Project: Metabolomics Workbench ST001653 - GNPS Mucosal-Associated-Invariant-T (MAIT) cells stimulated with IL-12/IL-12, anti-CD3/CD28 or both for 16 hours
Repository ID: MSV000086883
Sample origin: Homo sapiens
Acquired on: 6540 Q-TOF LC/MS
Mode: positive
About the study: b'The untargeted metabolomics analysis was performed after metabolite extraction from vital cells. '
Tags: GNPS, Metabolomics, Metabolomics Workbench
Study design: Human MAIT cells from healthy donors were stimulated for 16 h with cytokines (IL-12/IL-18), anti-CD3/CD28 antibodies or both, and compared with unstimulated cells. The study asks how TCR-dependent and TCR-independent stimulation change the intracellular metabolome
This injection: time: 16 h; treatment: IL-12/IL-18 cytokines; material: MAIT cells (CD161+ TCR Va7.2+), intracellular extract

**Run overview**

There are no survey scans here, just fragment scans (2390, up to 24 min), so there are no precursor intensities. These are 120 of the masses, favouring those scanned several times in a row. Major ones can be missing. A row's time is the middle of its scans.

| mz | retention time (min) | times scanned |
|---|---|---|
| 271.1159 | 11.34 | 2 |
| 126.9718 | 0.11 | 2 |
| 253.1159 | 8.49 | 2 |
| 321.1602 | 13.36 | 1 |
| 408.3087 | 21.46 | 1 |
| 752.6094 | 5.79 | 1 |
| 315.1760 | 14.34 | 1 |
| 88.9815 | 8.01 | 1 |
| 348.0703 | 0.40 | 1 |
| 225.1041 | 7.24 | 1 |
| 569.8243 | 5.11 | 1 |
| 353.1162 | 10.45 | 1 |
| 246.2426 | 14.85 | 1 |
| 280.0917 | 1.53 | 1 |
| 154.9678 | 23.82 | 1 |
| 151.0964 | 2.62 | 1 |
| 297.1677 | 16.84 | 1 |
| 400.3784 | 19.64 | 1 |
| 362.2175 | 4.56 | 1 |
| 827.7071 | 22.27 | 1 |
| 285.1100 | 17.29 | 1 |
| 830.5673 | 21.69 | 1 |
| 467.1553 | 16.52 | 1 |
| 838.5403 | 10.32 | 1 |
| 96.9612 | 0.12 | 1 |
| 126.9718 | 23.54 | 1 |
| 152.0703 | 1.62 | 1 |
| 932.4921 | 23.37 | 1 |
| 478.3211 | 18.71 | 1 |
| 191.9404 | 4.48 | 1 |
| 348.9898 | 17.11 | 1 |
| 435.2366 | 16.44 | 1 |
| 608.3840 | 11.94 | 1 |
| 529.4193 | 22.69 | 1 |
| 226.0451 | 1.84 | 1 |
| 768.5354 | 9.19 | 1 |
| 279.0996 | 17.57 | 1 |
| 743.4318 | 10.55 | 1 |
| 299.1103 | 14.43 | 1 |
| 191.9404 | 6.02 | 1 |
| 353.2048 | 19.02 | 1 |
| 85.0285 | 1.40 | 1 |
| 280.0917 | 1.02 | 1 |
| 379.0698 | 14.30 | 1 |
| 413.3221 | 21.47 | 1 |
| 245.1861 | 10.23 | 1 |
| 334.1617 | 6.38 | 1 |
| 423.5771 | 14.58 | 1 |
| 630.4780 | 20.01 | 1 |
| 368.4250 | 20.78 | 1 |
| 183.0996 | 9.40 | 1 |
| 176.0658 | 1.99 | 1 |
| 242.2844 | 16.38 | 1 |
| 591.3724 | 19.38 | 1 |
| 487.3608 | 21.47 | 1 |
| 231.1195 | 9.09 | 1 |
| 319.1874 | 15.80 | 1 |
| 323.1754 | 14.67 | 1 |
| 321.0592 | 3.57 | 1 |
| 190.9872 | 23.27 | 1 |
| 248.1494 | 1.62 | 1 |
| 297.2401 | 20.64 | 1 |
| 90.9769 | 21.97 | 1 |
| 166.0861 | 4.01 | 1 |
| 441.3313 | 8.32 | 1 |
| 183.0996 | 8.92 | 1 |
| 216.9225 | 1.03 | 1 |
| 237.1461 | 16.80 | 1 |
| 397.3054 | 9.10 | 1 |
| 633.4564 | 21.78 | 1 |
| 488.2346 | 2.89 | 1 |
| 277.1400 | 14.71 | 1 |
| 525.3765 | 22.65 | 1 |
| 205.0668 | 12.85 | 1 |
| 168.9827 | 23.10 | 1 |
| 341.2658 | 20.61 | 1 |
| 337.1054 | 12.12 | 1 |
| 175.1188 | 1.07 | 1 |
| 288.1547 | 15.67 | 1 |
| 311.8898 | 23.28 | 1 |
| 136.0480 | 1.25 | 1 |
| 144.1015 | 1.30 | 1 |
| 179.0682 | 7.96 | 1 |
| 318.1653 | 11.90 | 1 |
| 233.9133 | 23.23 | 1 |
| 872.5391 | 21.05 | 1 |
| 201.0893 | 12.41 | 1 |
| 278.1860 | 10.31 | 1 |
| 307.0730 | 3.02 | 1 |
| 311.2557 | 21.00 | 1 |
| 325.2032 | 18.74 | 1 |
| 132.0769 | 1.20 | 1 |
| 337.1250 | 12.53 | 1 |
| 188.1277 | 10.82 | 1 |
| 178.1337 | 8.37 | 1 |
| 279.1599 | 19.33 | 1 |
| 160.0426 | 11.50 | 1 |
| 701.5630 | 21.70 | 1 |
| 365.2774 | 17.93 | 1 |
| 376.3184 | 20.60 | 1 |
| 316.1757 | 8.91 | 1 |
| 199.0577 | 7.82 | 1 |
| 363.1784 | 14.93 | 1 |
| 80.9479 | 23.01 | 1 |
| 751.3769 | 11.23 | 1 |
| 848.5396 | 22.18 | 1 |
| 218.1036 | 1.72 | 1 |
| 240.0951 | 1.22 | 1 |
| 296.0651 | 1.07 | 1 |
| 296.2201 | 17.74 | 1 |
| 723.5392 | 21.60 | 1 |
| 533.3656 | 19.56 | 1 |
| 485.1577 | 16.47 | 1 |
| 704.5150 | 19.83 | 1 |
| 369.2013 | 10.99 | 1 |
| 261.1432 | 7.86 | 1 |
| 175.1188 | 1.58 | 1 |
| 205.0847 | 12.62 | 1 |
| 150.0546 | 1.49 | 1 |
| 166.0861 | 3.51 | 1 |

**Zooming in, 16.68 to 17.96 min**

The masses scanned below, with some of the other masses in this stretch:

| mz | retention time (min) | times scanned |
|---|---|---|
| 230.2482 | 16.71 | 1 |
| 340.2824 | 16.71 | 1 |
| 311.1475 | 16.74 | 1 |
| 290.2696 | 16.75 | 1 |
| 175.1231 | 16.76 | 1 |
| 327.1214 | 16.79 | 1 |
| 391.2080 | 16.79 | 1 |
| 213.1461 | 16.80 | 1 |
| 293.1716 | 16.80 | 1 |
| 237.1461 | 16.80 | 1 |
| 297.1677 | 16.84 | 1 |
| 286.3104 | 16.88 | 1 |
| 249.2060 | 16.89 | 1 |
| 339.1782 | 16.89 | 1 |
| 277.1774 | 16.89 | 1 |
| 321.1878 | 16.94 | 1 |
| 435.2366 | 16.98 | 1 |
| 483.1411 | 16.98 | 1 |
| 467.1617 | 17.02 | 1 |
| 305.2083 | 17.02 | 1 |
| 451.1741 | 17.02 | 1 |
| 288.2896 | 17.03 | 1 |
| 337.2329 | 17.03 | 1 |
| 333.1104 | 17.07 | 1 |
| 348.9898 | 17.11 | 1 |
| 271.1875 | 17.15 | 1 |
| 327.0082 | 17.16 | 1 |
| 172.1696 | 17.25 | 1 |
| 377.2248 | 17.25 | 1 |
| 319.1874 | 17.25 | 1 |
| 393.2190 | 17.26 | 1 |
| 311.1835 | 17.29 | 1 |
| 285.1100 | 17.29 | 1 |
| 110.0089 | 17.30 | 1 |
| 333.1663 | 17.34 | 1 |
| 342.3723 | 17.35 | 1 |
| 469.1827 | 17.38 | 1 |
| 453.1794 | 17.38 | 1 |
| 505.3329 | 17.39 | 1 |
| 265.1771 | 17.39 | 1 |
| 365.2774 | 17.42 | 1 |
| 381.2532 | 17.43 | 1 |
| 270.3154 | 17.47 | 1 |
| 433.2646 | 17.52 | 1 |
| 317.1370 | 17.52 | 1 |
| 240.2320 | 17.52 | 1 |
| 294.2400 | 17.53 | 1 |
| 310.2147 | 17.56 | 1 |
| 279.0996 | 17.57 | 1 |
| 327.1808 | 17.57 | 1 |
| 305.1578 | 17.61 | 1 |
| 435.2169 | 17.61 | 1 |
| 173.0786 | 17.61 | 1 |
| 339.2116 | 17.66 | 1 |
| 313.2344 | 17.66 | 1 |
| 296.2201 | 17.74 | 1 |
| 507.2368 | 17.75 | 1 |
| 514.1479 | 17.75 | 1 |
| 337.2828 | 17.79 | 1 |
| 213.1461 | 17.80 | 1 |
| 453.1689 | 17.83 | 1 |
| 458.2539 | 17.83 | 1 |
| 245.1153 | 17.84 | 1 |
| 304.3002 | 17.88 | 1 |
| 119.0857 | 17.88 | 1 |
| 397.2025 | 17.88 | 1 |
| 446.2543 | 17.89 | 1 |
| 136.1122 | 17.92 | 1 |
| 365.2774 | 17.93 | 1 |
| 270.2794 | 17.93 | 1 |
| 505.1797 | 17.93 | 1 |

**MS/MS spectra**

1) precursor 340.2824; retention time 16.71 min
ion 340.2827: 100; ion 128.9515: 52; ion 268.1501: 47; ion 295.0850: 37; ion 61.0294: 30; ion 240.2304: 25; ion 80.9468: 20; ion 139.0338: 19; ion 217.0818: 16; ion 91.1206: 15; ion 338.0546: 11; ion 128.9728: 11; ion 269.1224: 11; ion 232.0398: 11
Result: Best ion formula, uncertain: C18H39NNaO3+. Another ion of the same compound would help confirm this. Some main peaks are unassigned, so the spectrum may be mixed.

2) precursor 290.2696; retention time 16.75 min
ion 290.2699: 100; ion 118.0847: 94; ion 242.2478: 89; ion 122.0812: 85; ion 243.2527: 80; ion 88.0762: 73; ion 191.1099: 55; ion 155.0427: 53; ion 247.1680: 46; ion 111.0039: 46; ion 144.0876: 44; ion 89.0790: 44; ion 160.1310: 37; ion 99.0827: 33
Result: Best ion formula, uncertain: C16H36NO3+. This scan alone may not settle the call. Some main peaks are unassigned, so the spectrum may be mixed.

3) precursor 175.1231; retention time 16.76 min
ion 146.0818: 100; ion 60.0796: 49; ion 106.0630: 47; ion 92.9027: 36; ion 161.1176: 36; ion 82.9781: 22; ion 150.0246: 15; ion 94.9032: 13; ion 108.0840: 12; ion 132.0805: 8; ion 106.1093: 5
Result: Best ion formula, uncertain: C11H15N2+. This scan alone may not settle the call. Some main peaks are unassigned, so the spectrum may be mixed.

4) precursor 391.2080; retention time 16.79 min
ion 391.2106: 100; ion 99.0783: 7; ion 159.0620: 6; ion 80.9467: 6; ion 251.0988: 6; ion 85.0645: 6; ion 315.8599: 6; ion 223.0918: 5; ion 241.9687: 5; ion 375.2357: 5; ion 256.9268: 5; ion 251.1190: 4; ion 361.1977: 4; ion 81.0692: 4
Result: Best ion formula, uncertain: C20H32NaO6+.

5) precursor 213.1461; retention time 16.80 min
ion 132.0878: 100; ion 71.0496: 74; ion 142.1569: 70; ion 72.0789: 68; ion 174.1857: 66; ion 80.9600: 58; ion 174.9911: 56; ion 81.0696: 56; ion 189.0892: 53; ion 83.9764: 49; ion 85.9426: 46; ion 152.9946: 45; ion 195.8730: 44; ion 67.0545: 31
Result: No formula scored well. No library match.

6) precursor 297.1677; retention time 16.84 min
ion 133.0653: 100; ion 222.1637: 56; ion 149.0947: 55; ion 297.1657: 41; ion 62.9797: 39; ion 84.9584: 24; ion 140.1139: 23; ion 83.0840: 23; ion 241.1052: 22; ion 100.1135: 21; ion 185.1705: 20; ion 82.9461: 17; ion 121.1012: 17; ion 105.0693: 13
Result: Losses from the precursor: C4H8 to 241.1052. By mass alone: 121.1012 C9H13+, 105.0693 C8H9+. No formula scored well. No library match.

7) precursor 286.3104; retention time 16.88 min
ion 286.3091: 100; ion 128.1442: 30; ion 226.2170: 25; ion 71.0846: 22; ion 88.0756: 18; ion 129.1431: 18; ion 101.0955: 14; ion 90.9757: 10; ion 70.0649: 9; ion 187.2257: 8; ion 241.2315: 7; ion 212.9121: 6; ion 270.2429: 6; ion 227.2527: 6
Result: Best ion formula, uncertain: C18H40NO+.

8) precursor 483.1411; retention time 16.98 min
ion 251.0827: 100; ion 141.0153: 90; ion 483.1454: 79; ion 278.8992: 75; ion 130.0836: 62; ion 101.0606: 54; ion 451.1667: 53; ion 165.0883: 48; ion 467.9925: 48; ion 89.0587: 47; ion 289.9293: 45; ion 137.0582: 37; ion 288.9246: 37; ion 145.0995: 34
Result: By mass alone: 89.0587 C4H9O2+. No formula scored well. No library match.

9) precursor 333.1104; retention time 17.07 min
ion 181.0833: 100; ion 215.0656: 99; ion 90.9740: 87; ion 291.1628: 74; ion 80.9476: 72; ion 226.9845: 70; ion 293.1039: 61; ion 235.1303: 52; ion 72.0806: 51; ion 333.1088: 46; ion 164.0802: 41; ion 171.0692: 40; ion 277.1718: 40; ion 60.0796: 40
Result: By mass alone: 72.0806 C4H10N+. No formula scored well. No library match.

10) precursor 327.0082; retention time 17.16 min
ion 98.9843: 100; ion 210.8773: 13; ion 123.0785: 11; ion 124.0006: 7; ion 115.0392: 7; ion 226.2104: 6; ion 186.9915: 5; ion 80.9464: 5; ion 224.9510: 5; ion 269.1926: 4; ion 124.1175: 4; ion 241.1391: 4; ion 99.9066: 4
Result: Best ion formula, uncertain: C9H19Cl3O4P+.

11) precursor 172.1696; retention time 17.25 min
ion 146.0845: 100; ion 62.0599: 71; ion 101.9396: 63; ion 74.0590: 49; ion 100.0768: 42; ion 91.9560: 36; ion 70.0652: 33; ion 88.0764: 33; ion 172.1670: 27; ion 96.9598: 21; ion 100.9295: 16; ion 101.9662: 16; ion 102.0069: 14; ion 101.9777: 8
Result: C10H22NO+; most likely C10H21NO as [M+H]+. No structure assigned.

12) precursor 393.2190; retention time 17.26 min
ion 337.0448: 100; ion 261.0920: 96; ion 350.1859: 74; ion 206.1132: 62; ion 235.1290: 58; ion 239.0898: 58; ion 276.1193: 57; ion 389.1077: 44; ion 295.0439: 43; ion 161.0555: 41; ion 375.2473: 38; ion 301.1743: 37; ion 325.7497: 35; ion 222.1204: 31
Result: No formula scored well. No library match.

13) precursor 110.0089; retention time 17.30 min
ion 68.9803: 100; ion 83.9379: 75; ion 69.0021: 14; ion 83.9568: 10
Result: Reads as inorganic or metal-containing ion.

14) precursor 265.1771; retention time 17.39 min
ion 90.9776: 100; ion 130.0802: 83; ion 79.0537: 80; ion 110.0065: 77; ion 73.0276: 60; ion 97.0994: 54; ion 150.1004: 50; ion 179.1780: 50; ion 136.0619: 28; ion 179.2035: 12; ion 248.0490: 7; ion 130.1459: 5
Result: Losses from the precursor: C3H2O3 to 179.1780. By mass alone: 73.0276 C3H5O2+. No formula scored well. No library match.

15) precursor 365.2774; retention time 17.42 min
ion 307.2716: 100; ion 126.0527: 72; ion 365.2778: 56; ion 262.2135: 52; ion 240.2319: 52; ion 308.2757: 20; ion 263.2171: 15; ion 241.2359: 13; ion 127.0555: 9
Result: Lauramidopropyl betaine, CCCCCCCCCCCC(=O)NCCC[N+](C)(C)CC(=O)[O-] or a close isomer (C19H38N2O3, [M+Na]+).
Peak assignments: 126.0527: C4H9NNaO2+ | 240.2319: C15H30NO+ (C4H8NNaO2 lost) | 262.2135: C15H29NNaO+ (C4H9NO2 lost) | 307.2716: C17H36N2NaO+ (C2H2O2 lost) | 365.2778: precursor

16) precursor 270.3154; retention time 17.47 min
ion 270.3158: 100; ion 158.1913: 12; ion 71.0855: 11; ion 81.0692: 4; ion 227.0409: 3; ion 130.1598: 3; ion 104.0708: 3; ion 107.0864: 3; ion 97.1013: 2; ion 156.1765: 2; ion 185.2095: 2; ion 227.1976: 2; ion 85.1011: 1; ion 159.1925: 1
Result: The ion is C18H40N+.

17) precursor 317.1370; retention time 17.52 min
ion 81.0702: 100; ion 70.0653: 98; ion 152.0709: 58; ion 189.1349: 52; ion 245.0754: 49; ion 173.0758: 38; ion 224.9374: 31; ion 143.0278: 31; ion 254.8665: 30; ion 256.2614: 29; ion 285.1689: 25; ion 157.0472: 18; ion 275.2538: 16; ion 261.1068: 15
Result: By mass alone: 152.0709 C8H10NO2+, 81.0702 C6H9+, 70.0653 C4H8N+. No formula scored well. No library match.

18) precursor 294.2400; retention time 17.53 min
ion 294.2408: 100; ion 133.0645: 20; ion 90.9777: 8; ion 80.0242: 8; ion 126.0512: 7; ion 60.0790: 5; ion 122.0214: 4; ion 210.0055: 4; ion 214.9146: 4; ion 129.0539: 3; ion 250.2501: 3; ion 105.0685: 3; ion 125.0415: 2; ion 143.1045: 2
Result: Best ion formula, uncertain: C16H33NNaO2+.

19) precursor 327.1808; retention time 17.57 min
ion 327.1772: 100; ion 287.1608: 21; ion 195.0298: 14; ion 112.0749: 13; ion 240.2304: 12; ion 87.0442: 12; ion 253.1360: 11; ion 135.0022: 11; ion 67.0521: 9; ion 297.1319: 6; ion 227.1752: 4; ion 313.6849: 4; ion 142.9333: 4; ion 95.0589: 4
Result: By mass alone: 87.0442 C4H7O2+. No formula scored well. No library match.

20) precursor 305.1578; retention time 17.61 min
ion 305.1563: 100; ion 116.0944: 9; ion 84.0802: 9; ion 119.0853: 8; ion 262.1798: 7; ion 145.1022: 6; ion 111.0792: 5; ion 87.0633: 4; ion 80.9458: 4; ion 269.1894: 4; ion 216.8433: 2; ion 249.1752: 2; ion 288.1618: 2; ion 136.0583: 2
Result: By mass alone: 119.0853 C9H11+, 84.0802 C5H10N+. No formula scored well. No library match.

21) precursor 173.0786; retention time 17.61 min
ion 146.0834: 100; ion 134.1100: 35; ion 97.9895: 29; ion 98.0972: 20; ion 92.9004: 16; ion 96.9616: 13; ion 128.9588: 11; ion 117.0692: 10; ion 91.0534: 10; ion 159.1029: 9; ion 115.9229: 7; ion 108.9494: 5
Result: No formula scored well. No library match.

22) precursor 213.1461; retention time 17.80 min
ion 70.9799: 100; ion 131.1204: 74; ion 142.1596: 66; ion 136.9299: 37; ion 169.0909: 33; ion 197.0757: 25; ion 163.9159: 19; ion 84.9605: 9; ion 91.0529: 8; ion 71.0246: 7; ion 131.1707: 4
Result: No formula scored well. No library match.

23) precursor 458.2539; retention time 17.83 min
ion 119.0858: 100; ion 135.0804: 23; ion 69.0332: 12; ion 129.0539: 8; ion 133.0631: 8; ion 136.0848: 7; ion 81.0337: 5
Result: By mass alone: 119.0858 C9H11+, 81.0337 C5H5O+. No formula scored well. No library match.

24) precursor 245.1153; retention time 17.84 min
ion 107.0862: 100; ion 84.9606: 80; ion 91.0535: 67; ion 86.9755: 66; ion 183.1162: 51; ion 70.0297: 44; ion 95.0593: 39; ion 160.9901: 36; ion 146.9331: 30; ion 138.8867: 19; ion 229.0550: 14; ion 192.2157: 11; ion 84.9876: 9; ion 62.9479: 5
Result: By mass alone: 107.0862 C8H11+, 91.0535 C7H7+. No formula scored well. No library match.

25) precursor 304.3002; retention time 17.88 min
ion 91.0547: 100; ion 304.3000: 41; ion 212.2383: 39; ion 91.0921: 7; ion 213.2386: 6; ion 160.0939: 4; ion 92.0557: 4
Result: Benzododecinium, CCCCCCCCCCCC[N+](C)(C)Cc1ccccc1 or a close isomer (C21H38N, [M]+). This scan alone may not settle the call.
Peak assignments: 91.0547: C7H7+ | 212.2383: C14H30N+ (C7H8 lost) | 304.3000: precursor

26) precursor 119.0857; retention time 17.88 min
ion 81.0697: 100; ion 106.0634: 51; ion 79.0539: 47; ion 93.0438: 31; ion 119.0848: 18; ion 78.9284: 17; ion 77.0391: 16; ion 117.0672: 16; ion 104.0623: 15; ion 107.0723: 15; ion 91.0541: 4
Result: Best ion formula, uncertain: C9H11+.
Peak assignments: 77.0391: C6H5+ (C3H6 lost) | 79.0539: C6H7+ (C3H4 lost) | 81.0697: C6H9+ (C3H2 lost) | 91.0541: C7H7+ (C2H4 lost) | 104.0623: C8H8+• | 119.0848: precursor

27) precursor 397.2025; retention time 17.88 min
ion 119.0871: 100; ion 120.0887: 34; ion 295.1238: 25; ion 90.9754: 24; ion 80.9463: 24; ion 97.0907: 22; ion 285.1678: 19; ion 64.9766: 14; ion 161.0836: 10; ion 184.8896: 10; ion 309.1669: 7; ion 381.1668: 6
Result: Best ion formula, uncertain: C22H26FN4O2+.
Peak assignments: 119.0871: C6H12FO+ | 161.0836: C5H10FN4O+ | 295.1238: C18H16FN2O+ (C4H10N2O lost)

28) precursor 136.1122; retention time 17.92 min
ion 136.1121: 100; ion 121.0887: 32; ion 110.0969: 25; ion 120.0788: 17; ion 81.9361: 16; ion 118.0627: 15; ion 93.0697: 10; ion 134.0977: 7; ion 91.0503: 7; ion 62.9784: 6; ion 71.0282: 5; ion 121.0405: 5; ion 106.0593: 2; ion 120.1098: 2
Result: The ion is C9H14N+.

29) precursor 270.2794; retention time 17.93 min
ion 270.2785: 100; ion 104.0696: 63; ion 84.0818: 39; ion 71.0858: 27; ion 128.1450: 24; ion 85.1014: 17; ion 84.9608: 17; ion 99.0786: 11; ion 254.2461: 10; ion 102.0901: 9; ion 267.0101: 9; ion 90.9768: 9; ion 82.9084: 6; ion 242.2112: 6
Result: Best ion formula, uncertain: C17H36NO+. This scan alone may not settle the call.

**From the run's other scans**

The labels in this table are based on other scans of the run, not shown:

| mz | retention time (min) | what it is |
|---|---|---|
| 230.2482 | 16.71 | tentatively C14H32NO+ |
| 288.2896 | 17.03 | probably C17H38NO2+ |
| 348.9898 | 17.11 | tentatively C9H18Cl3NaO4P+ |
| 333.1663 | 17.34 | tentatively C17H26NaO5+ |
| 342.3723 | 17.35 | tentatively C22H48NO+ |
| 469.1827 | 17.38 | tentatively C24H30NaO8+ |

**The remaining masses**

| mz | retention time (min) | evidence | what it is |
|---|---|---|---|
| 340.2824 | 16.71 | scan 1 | tentatively C18H39NNaO3+ (the spectrum may be mixed) |
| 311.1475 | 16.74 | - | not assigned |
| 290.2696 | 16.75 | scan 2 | tentatively C16H36NO3+ (the spectrum may be mixed) |
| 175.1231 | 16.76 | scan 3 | tentatively C11H15N2+ (the spectrum may be mixed) |
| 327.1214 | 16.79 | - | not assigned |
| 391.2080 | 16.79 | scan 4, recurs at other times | tentatively C20H32NaO6+ (perhaps background, or a peak's tail) |
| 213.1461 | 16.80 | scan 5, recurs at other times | not assigned (perhaps background, or a peak's tail) |
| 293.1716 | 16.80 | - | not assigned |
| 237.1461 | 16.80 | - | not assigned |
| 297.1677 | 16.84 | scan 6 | not assigned |
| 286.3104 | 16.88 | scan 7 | tentatively C18H40NO+ |
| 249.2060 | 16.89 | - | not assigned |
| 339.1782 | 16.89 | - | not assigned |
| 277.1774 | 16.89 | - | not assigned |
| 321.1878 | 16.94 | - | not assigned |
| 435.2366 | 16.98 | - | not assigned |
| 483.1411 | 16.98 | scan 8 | not assigned |
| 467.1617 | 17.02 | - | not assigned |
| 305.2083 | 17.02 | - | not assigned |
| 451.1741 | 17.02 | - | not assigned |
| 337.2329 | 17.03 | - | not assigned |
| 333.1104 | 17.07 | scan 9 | not assigned |
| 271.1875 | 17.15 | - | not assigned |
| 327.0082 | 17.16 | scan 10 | tentatively C9H19Cl3O4P+ |
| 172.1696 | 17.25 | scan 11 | probably C10H21NO [M+H]+ |
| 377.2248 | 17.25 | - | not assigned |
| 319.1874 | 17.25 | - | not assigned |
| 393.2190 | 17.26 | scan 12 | not assigned |
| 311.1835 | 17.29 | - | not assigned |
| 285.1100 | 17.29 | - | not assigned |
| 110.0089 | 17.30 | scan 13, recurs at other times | probably an inorganic or metal-containing ion (perhaps background, or a peak's tail) |
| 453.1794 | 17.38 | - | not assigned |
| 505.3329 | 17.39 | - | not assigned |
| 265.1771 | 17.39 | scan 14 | not assigned |
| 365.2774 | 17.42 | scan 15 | Lauramidopropyl betaine or an isomer, C19H38N2O3 [M+Na]+, usually a lab contaminant |
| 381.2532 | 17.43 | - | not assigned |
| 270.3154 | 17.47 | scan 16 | probably C18H40N+ |
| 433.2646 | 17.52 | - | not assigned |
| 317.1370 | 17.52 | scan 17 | not assigned |
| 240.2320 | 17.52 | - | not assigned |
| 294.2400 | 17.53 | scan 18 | tentatively C16H33NNaO2+ |
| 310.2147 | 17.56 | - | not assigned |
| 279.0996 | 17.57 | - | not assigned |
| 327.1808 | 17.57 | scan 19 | not assigned |
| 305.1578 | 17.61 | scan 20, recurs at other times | not assigned (perhaps background, or a peak's tail) |
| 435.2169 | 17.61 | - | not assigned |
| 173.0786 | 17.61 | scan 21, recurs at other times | not assigned (perhaps background, or a peak's tail) |
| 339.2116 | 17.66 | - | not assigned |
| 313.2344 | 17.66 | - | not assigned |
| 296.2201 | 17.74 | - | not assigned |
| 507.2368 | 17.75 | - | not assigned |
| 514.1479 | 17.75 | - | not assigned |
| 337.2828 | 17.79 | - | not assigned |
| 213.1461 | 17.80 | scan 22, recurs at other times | not assigned (perhaps background, or a peak's tail) |
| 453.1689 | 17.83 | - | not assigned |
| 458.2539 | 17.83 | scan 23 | not assigned |
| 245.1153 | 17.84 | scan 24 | not assigned |
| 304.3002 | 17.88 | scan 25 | likely Benzododecinium or an isomer, C21H38N [M]+, usually a lab contaminant |
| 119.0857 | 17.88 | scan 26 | tentatively C9H11+ |
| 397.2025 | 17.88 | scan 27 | tentatively C22H26FN4O2+ |
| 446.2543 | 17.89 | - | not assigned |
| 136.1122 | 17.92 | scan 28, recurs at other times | probably C9H14N+ (perhaps background, or a peak's tail) |
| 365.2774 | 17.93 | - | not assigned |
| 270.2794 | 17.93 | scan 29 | tentatively C17H36NO+ |
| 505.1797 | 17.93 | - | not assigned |